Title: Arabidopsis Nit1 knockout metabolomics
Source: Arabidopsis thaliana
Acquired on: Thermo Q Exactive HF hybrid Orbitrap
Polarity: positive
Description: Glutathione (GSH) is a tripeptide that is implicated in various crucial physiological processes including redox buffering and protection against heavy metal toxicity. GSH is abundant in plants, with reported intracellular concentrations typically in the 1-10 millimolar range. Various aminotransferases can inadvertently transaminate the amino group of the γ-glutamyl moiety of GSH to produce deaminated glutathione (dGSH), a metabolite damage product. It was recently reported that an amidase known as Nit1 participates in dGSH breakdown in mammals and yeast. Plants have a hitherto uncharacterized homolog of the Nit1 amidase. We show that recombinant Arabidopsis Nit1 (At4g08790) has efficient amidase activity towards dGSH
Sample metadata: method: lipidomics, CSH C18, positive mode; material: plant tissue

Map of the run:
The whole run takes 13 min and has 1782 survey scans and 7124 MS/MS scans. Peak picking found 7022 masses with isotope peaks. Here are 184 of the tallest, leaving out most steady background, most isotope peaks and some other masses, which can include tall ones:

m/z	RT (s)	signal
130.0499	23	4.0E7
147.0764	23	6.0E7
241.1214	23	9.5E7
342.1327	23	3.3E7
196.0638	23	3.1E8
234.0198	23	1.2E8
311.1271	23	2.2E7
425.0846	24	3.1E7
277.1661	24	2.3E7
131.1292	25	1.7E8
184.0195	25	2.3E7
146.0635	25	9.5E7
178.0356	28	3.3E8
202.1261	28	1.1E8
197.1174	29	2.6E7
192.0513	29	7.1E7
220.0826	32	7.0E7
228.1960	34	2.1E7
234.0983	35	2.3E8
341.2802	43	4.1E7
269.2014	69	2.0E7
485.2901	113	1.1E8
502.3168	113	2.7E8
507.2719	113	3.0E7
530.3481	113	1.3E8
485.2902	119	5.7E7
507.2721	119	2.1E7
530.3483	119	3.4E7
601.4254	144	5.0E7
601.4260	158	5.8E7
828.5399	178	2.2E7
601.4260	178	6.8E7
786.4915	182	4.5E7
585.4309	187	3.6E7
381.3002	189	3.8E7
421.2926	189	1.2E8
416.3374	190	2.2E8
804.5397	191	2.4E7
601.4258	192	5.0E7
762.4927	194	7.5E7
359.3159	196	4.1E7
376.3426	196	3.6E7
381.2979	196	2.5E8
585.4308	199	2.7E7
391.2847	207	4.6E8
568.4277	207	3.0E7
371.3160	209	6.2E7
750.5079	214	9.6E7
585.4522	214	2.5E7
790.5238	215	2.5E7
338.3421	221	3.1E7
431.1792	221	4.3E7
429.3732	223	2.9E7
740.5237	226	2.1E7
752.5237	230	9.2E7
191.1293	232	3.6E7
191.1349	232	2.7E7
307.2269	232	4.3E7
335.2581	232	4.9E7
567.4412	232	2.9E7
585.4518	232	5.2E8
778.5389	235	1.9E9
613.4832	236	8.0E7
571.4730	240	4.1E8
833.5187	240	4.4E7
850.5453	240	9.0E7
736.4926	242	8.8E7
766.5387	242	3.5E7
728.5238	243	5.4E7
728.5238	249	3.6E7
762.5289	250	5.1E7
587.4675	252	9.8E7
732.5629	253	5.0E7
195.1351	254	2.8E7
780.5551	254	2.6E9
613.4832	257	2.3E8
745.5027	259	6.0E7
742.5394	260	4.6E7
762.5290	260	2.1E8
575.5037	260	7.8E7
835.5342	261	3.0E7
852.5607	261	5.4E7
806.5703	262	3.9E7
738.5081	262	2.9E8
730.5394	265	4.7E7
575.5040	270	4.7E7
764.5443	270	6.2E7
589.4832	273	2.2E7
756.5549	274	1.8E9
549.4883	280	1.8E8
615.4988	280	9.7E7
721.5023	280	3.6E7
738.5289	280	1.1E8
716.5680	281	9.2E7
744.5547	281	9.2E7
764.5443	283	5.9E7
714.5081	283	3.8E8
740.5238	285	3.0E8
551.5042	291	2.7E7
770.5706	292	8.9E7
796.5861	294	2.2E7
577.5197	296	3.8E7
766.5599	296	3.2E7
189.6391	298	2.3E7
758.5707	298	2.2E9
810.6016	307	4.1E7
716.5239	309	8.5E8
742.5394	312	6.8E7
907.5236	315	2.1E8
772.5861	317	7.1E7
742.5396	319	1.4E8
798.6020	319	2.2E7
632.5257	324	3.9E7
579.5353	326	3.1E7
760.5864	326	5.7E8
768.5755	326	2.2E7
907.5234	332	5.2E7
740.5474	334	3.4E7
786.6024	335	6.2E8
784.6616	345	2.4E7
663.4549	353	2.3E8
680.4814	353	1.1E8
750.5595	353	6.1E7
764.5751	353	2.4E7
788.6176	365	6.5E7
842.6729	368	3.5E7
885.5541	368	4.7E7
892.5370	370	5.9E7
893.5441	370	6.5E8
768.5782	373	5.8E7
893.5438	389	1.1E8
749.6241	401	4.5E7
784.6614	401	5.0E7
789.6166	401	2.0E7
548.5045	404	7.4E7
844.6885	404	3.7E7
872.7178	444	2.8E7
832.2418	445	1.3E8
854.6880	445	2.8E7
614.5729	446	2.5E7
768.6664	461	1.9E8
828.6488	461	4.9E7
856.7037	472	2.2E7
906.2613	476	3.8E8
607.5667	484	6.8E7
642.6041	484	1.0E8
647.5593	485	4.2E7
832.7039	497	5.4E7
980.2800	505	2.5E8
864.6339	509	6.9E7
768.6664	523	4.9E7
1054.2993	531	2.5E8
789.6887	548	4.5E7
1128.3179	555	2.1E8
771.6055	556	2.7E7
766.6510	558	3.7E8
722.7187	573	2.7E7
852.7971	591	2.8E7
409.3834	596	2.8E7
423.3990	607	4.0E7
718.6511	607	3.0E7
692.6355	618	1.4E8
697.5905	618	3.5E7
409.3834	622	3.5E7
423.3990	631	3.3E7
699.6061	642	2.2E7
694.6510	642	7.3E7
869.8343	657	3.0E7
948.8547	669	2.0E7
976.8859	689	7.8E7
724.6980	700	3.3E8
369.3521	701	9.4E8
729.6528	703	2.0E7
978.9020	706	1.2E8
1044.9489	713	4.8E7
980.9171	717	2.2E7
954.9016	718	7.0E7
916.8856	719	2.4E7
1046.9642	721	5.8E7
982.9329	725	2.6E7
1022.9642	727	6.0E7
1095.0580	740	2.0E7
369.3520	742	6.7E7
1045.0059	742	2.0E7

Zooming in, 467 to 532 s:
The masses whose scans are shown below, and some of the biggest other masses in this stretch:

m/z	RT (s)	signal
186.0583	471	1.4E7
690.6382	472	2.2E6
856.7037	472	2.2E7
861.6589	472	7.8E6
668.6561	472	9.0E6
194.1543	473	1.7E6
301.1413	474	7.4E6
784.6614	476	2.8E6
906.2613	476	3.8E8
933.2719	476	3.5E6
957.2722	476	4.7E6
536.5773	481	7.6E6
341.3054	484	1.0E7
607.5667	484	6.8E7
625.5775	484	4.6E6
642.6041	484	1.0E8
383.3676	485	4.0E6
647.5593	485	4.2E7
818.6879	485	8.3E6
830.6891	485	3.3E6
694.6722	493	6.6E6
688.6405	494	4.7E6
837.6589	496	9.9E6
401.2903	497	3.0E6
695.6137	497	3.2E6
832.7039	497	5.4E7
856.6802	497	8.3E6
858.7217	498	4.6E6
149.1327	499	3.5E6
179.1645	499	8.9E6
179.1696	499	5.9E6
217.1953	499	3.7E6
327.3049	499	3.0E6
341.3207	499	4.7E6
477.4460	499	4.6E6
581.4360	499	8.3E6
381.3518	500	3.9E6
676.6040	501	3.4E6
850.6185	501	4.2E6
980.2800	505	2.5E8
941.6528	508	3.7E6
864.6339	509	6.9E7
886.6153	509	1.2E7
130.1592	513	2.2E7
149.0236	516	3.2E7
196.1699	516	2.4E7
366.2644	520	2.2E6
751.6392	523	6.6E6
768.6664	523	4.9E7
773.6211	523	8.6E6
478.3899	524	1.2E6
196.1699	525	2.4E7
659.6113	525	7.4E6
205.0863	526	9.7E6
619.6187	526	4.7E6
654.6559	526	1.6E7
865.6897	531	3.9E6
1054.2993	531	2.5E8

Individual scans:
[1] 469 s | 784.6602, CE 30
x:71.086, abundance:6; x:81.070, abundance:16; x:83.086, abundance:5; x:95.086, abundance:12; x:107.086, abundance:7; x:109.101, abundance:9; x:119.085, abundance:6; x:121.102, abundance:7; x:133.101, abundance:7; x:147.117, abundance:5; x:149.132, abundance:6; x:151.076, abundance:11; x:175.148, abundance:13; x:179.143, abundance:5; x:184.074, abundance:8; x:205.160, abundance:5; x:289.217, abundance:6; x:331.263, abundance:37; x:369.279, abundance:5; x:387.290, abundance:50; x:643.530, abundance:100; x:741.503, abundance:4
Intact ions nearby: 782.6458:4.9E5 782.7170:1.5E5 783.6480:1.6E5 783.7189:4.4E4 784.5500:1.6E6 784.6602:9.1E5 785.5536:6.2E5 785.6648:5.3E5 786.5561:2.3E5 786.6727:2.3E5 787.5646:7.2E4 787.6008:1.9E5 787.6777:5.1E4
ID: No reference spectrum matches. No confident formula. By mass alone: 151.076 C9H11O2+, 149.132 C11H17+, 133.101 C10H13+, 119.085 C9H11+, 109.101 C8H13+, 107.086 C8H11+, 95.086 C7H11+, 83.086 C6H11+, 81.070 C6H9+, 71.086 C5H11+. The spectrum may be mixed.

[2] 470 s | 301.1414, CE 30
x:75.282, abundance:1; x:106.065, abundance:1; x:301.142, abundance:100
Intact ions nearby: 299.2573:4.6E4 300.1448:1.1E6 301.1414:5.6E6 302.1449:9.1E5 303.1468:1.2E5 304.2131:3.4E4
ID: Ion formula probably C16H22NaO4+. This scan alone may not settle the call.

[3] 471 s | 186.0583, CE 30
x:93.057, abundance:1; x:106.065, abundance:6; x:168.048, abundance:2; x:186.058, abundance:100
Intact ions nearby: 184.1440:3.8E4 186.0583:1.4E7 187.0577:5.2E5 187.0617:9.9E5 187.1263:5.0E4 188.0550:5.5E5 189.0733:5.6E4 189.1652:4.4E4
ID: Ion formula probably C8H12NO2S+. This spectrum alone may not be enough to confirm it. Estimated probability 0.72.
Assigned peaks:
  93.057 C6H7N+•
  106.065 C7H8N+ (CH4O2S lost)
  168.048 C8H10NOS+ (H2O lost)
  186.058 precursor

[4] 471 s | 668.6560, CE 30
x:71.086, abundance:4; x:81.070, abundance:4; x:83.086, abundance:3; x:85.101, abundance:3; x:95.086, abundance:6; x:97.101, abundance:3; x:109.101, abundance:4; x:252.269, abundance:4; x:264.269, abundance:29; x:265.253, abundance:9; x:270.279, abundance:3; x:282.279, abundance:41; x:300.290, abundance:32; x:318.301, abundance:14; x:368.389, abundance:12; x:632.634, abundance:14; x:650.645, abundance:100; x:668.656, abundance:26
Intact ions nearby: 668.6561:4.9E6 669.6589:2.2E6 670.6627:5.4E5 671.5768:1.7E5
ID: Likely the lipid Cer 42:0;O3 (C42H85NO4, [M+H]+). Estimated probability 0.72.
Assigned peaks:
  81.070 C6H9+
  95.086 C7H11+
  264.269 C18H34N+
  265.253 C18H33O+
  282.279 C18H36NO+
  300.290 C18H38NO2+
  318.301 C18H40NO3+
  368.389 C24H50NO+
  632.634 C42H82NO2+ (2 H2O lost)
  650.645 C42H84NO3+ (H2O lost)
  668.656 precursor

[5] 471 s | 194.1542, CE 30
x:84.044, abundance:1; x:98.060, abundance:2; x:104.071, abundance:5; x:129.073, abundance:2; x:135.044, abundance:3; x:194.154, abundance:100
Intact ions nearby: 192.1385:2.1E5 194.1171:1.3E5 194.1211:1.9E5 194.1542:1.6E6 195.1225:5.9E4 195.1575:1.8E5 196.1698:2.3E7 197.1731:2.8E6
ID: Ion formula probably C12H20NO+. This spectrum alone may not be enough to confirm it.

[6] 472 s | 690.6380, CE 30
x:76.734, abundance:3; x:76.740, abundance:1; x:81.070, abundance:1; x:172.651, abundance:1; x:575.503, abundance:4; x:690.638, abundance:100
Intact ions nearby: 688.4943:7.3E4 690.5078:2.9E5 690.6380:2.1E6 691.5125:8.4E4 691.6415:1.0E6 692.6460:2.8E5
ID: Elutes with scan 4, and together they fit one molecule, C42H85NO4, as [M+H]+ there and [M+Na]+ here. The ion is then C42H85NNaO4+.

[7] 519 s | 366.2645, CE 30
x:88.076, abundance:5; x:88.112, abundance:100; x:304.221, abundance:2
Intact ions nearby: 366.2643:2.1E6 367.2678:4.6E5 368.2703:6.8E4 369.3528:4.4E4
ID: Ion formula probably C21H36NO4+. Estimated probability 0.76.
Assigned peaks:
  88.076 C4H10NO+
  88.112 C5H14N+

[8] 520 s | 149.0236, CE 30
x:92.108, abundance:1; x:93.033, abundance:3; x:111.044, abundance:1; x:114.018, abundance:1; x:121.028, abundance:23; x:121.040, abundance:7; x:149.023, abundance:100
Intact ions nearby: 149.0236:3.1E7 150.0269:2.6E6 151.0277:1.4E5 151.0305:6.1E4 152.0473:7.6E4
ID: Composition C8H5O3+; not identified further. Estimated probability 1.00.
Assigned peaks:
  93.033 C6H5O+ (C2O2 lost)
  121.028 C7H5O2+ (CO lost)
  149.023 precursor

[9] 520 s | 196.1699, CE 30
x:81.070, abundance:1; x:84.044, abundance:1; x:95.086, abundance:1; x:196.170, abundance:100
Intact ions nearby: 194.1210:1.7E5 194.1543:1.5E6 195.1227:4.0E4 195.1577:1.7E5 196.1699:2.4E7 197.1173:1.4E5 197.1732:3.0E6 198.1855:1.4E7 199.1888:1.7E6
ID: Composition C12H22NO+; not identified further. Estimated probability 1.00.
Assigned peaks:
  81.070 C6H9+
  84.044 C4H6NO+
  95.086 C7H11+
  196.170 precursor

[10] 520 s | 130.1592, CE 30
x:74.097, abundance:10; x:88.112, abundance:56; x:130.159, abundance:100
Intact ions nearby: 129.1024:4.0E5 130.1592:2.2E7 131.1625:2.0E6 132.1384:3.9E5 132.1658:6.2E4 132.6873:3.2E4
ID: Composition C8H20N+; not identified further. Estimated probability 1.00. Likely class: Organonitrogen compounds.
Assigned peaks:
  74.097 C4H12N+ (C4H8 lost)
  88.112 C5H14N+ (C3H6 lost)
  130.159 precursor

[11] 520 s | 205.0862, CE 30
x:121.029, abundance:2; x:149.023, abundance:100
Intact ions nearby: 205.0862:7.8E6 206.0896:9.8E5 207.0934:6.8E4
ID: Composition C12H13O3+; not identified further. Estimated probability 0.97.
Assigned peaks:
  149.023 C8H5O3+ (C4H8 lost)

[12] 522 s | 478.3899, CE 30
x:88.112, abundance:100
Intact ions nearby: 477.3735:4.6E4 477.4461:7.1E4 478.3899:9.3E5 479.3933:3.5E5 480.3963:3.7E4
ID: Ion formula probably C29H52NO4+. Estimated probability 0.88. Likely class: Steroids and steroid derivatives.
Assigned peaks:
  88.112 C5H14N+

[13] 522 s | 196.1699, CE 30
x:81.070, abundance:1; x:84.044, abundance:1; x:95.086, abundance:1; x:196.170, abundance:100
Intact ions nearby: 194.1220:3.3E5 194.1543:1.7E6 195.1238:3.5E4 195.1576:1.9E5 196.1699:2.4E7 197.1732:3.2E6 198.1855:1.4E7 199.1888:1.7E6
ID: Composition C12H22NO+; not identified further. Estimated probability 1.00.
Assigned peaks:
  81.070 C6H9+
  84.044 C4H6NO+
  95.086 C7H11+
  196.170 precursor

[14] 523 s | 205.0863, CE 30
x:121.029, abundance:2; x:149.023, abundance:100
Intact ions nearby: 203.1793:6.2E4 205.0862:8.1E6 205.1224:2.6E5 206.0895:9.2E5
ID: Composition C12H13O3+; not identified further. Estimated probability 0.96.
Assigned peaks:
  149.023 C8H5O3+ (C4H8 lost)

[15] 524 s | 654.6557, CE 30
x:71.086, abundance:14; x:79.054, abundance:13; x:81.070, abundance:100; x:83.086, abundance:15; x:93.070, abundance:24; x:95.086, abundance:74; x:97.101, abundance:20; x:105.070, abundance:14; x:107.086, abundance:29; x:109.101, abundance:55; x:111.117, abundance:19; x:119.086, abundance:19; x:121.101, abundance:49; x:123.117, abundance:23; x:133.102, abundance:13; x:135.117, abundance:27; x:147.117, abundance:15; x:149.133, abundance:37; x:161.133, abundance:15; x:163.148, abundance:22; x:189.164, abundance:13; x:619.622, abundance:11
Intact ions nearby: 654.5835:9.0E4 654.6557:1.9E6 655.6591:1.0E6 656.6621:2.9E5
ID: Ion formula probably C45H84NO+. Estimated probability 0.76.
Possible structures for C45H80O [M+NH4]+ (probability):
  CC(=CCO)CCC=C(C)CCC=C(C)CCC=C(C)CCC=C(C)CCC=C(C)CCCC(C)CCCC(C)CCCC(C)C 14%
  CCCCCCCCC=CCCCCCCCCCC(C)CCCC(C)C1CCC2C3CC=C4CC(O)CCC4(C)C3CCC12C 12%
  none of these 74%
Assigned peaks:
  71.086 C5H11+
  79.054 C6H7+
  81.070 C6H9+
  83.086 C6H11+
  93.070 C7H9+
  95.086 C7H11+
  97.101 C7H13+
  105.070 C8H9+
  107.086 C8H11+
  109.101 C8H13+
  111.117 C8H15+
  119.086 C9H11+
  123.117 C9H15+
  133.102 C10H13+
  135.117 C10H15+
  147.117 C11H15+
  149.133 C11H17+
  161.133 C12H17+
  163.148 C12H19+
  189.164 C14H21+

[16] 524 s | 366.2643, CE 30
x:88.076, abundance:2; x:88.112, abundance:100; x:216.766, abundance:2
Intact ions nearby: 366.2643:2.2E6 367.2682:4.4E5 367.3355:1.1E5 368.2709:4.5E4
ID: Ion formula probably C21H36NO4+. Estimated probability 0.74.
Assigned peaks:
  88.112 C5H14N+

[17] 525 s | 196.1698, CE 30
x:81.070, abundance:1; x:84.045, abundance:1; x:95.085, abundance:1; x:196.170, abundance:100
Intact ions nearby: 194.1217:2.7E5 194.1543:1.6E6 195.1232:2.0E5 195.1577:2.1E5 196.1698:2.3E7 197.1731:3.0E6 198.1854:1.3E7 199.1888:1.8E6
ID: Composition C12H22NO+; not identified further. Estimated probability 1.00.
Assigned peaks:
  81.070 C6H9+
  84.045 C4H6NO+
  95.085 C7H11+
  196.170 precursor

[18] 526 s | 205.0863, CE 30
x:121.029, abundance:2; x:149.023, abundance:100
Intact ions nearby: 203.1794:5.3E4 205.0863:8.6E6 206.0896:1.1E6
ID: Composition C12H13O3+; not identified further. Possibly formed in the source. Estimated probability 0.96.
Assigned peaks:
  149.023 C8H5O3+ (C4H8 lost)

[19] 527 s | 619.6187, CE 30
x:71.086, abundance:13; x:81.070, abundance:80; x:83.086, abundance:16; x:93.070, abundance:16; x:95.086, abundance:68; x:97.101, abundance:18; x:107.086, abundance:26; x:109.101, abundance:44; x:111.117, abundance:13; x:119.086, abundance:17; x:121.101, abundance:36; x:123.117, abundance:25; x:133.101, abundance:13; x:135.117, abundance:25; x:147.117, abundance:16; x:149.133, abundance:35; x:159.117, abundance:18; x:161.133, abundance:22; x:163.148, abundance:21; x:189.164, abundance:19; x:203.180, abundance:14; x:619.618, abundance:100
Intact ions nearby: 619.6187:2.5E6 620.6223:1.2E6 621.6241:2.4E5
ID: Elutes with scan 15, and together they fit one molecule, C45H80O, as [M+NH4]+ there and [M+H-H2O]+ here. That would make the ion C45H79+.
Assigned peaks:
  71.086 C5H11+
  81.070 C6H9+
  83.086 C6H11+
  93.070 C7H9+
  95.086 C7H11+
  97.101 C7H13+
  107.086 C8H11+
  109.101 C8H13+
  111.117 C8H15+
  119.086 C9H11+
  123.117 C9H15+
  133.101 C10H13+
  135.117 C10H15+
  147.117 C11H15+
  149.133 C11H17+
  159.117 C12H15+
  161.133 C12H17+
  163.148 C12H19+
  189.164 C14H21+
  203.180 C15H23+
  619.618 precursor

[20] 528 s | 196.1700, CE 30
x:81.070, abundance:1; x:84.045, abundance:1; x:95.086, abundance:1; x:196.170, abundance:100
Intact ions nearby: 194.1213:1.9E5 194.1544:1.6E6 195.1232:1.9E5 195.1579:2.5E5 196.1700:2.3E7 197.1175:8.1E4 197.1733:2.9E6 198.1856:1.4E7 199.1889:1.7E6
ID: Composition C12H22NO+; not identified further. Estimated probability 1.00.
Assigned peaks:
  81.070 C6H9+
  84.045 C4H6NO+
  95.086 C7H11+
  196.170 precursor

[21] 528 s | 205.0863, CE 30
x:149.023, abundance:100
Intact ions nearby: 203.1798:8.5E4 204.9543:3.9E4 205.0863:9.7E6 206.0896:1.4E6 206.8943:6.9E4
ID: Composition C12H13O3+; not identified further. Possibly formed in the source. Estimated probability 0.96.
Assigned peaks:
  149.023 C8H5O3+ (C4H8 lost)

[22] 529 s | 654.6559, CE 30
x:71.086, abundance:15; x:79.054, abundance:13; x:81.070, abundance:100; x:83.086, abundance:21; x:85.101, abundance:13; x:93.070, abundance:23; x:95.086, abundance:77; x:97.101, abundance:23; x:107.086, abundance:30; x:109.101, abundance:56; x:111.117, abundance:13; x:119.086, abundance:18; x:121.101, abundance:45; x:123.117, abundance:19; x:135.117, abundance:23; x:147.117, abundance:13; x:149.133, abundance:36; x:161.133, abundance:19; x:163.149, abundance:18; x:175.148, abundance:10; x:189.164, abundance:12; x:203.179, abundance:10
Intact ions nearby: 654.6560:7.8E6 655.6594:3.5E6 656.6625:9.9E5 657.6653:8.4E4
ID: Ion formula probably C45H84NO+. Estimated probability 0.76.
Possible structures for C45H80O [M+NH4]+ (probability):
  CC(=CCO)CCC=C(C)CCC=C(C)CCC=C(C)CCC=C(C)CCC=C(C)CCCC(C)CCCC(C)CCCC(C)C 14%
  CCCCCCCCC=CCCCCCCCCCC(C)CCCC(C)C1CCC2C3CC=C4CC(O)CCC4(C)C3CCC12C 12%
  none of these 74%
Assigned peaks:
  71.086 C5H11+
  79.054 C6H7+
  81.070 C6H9+
  83.086 C6H11+
  85.101 C6H13+
  93.070 C7H9+
  95.086 C7H11+
  97.101 C7H13+
  107.086 C8H11+
  109.101 C8H13+
  111.117 C8H15+
  119.086 C9H11+
  123.117 C9H15+
  135.117 C10H15+
  147.117 C11H15+
  149.133 C11H17+
  161.133 C12H17+
  163.149 C12H19+
  175.148 C13H19+
  189.164 C14H21+
  203.179 C15H23+

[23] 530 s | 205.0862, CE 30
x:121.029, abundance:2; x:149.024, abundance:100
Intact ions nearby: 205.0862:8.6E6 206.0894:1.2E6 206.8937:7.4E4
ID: Composition C12H13O3+; not identified further. Possibly formed in the source. Estimated probability 0.97.
Assigned peaks:
  149.024 C8H5O3+ (C4H8 lost)

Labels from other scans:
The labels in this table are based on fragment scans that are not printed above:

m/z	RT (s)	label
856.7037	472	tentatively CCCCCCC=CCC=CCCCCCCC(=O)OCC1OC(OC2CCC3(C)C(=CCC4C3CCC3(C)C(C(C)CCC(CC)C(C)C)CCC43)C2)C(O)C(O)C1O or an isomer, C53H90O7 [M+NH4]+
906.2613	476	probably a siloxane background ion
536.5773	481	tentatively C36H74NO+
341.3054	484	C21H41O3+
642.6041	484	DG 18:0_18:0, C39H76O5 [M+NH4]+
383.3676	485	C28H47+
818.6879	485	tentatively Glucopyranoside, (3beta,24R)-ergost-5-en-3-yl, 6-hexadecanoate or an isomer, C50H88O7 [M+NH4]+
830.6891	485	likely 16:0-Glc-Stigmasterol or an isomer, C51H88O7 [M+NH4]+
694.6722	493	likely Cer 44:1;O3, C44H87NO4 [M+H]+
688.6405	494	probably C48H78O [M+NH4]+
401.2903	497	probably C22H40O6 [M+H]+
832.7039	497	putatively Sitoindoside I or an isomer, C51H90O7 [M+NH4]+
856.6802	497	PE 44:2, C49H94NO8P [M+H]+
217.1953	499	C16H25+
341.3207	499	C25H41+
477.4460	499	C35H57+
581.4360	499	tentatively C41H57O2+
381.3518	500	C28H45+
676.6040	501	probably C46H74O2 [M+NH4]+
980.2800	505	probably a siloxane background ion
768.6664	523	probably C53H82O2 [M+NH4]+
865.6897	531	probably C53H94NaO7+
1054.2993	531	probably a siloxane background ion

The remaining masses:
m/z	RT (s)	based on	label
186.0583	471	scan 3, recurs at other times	tentatively C8H12NO2S+ (perhaps background, or a peak's tail)
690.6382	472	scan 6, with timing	probably [M+Na]+ of the molecule that gives 668.6561 (likely Cer 42:0;O3)
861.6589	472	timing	probably [M+Na]+ of the molecule that gives 856.7037 (C53H90O7)
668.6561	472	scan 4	likely Cer 42:0;O3, C42H85NO4 [M+H]+
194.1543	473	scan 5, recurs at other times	tentatively C12H20NO+ (perhaps background, or a peak's tail)
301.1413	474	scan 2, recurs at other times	tentatively C16H22NaO4+ (perhaps background, or a peak's tail)
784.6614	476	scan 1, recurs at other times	unassigned (perhaps background, or a peak's tail)
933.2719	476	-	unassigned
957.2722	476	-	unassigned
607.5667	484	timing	probably [M+H-H2O]+ of the molecule that gives 642.6041 (DG 18:0_18:0)
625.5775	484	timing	probably [M+H]+ of the molecule that gives 642.6041 (DG 18:0_18:0)
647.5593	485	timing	probably [M+Na]+ of the molecule that gives 642.6041 (DG 18:0_18:0)
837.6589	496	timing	probably [M+Na]+ of the molecule that gives 832.7039 (putatively Sitoindoside I or an isomer)
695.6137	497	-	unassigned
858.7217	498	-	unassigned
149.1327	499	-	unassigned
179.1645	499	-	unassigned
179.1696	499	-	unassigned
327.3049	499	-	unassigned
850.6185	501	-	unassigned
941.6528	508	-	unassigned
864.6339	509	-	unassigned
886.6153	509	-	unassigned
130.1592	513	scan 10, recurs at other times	C8H20N+ (perhaps background, or a peak's tail)
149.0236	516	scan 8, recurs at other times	C8H5O3+ (perhaps background, or a peak's tail)
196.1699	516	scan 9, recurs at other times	C12H22NO+ (perhaps background, or a peak's tail)
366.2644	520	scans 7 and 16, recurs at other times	tentatively C21H36NO4+ (perhaps background, or a peak's tail)
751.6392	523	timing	probably [M+H]+ of the molecule that gives 768.6664 (C53H82O2)
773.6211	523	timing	probably [M+Na]+ of the molecule that gives 768.6664 (C53H82O2)
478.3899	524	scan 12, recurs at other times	tentatively C29H52NO4+ (perhaps background, or a peak's tail)
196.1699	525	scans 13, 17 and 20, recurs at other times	C12H22NO+ (perhaps background, or a peak's tail)
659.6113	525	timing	probably [M+Na]+ of the molecule that gives 654.6559 (tentatively C45H80O)
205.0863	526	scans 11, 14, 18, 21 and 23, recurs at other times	C12H13O3+ (perhaps background, or a peak's tail)
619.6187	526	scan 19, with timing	probably [M+H-H2O]+ of the molecule that gives 654.6559 (tentatively C45H80O)
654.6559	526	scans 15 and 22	tentatively C45H84NO+, which with 659.6113 and 619.6187 fits [M+NH4]+ of C45H80O

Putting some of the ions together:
- At 472 s, 2 masses probably come from one molecule, tentatively CCCCCCC=CCC=CCCCCCCC(=O)OCC1OC(OC2CCC3(C)C(=CCC4C3CCC3(C)C(C(C)CCC(CC)C(C)C)CCC43)C2)C(O)C(O)C1O or an isomer (C53H90O7): 856.7037 [M+NH4]+ and 861.6589 [M+Na]+.
- At 472 s, 2 masses probably come from one molecule, likely Cer 42:0;O3 (C42H85NO4): 668.6561 [M+H]+ and 690.6382 [M+Na]+.
- At 484 s, 4 masses probably come from one molecule, DG 18:0_18:0 (C39H76O5): 642.6041 [M+NH4]+, 625.5775 [M+H]+, 647.5593 [M+Na]+ and 607.5667 [M+H-H2O]+.
- At 497 s, 2 masses probably come from one molecule, putatively Sitoindoside I or an isomer (C51H90O7): 832.7039 [M+NH4]+ and 837.6589 [M+Na]+.
- At 523 s, 3 masses probably come from one molecule, C53H82O2: 768.6664 [M+NH4]+, 751.6392 [M+H]+ and 773.6211 [M+Na]+.
- At 526 s, 3 masses probably come from one molecule, C45H80O: 654.6559 [M+NH4]+, 659.6113 [M+Na]+ and 619.6187 [M+H-H2O]+.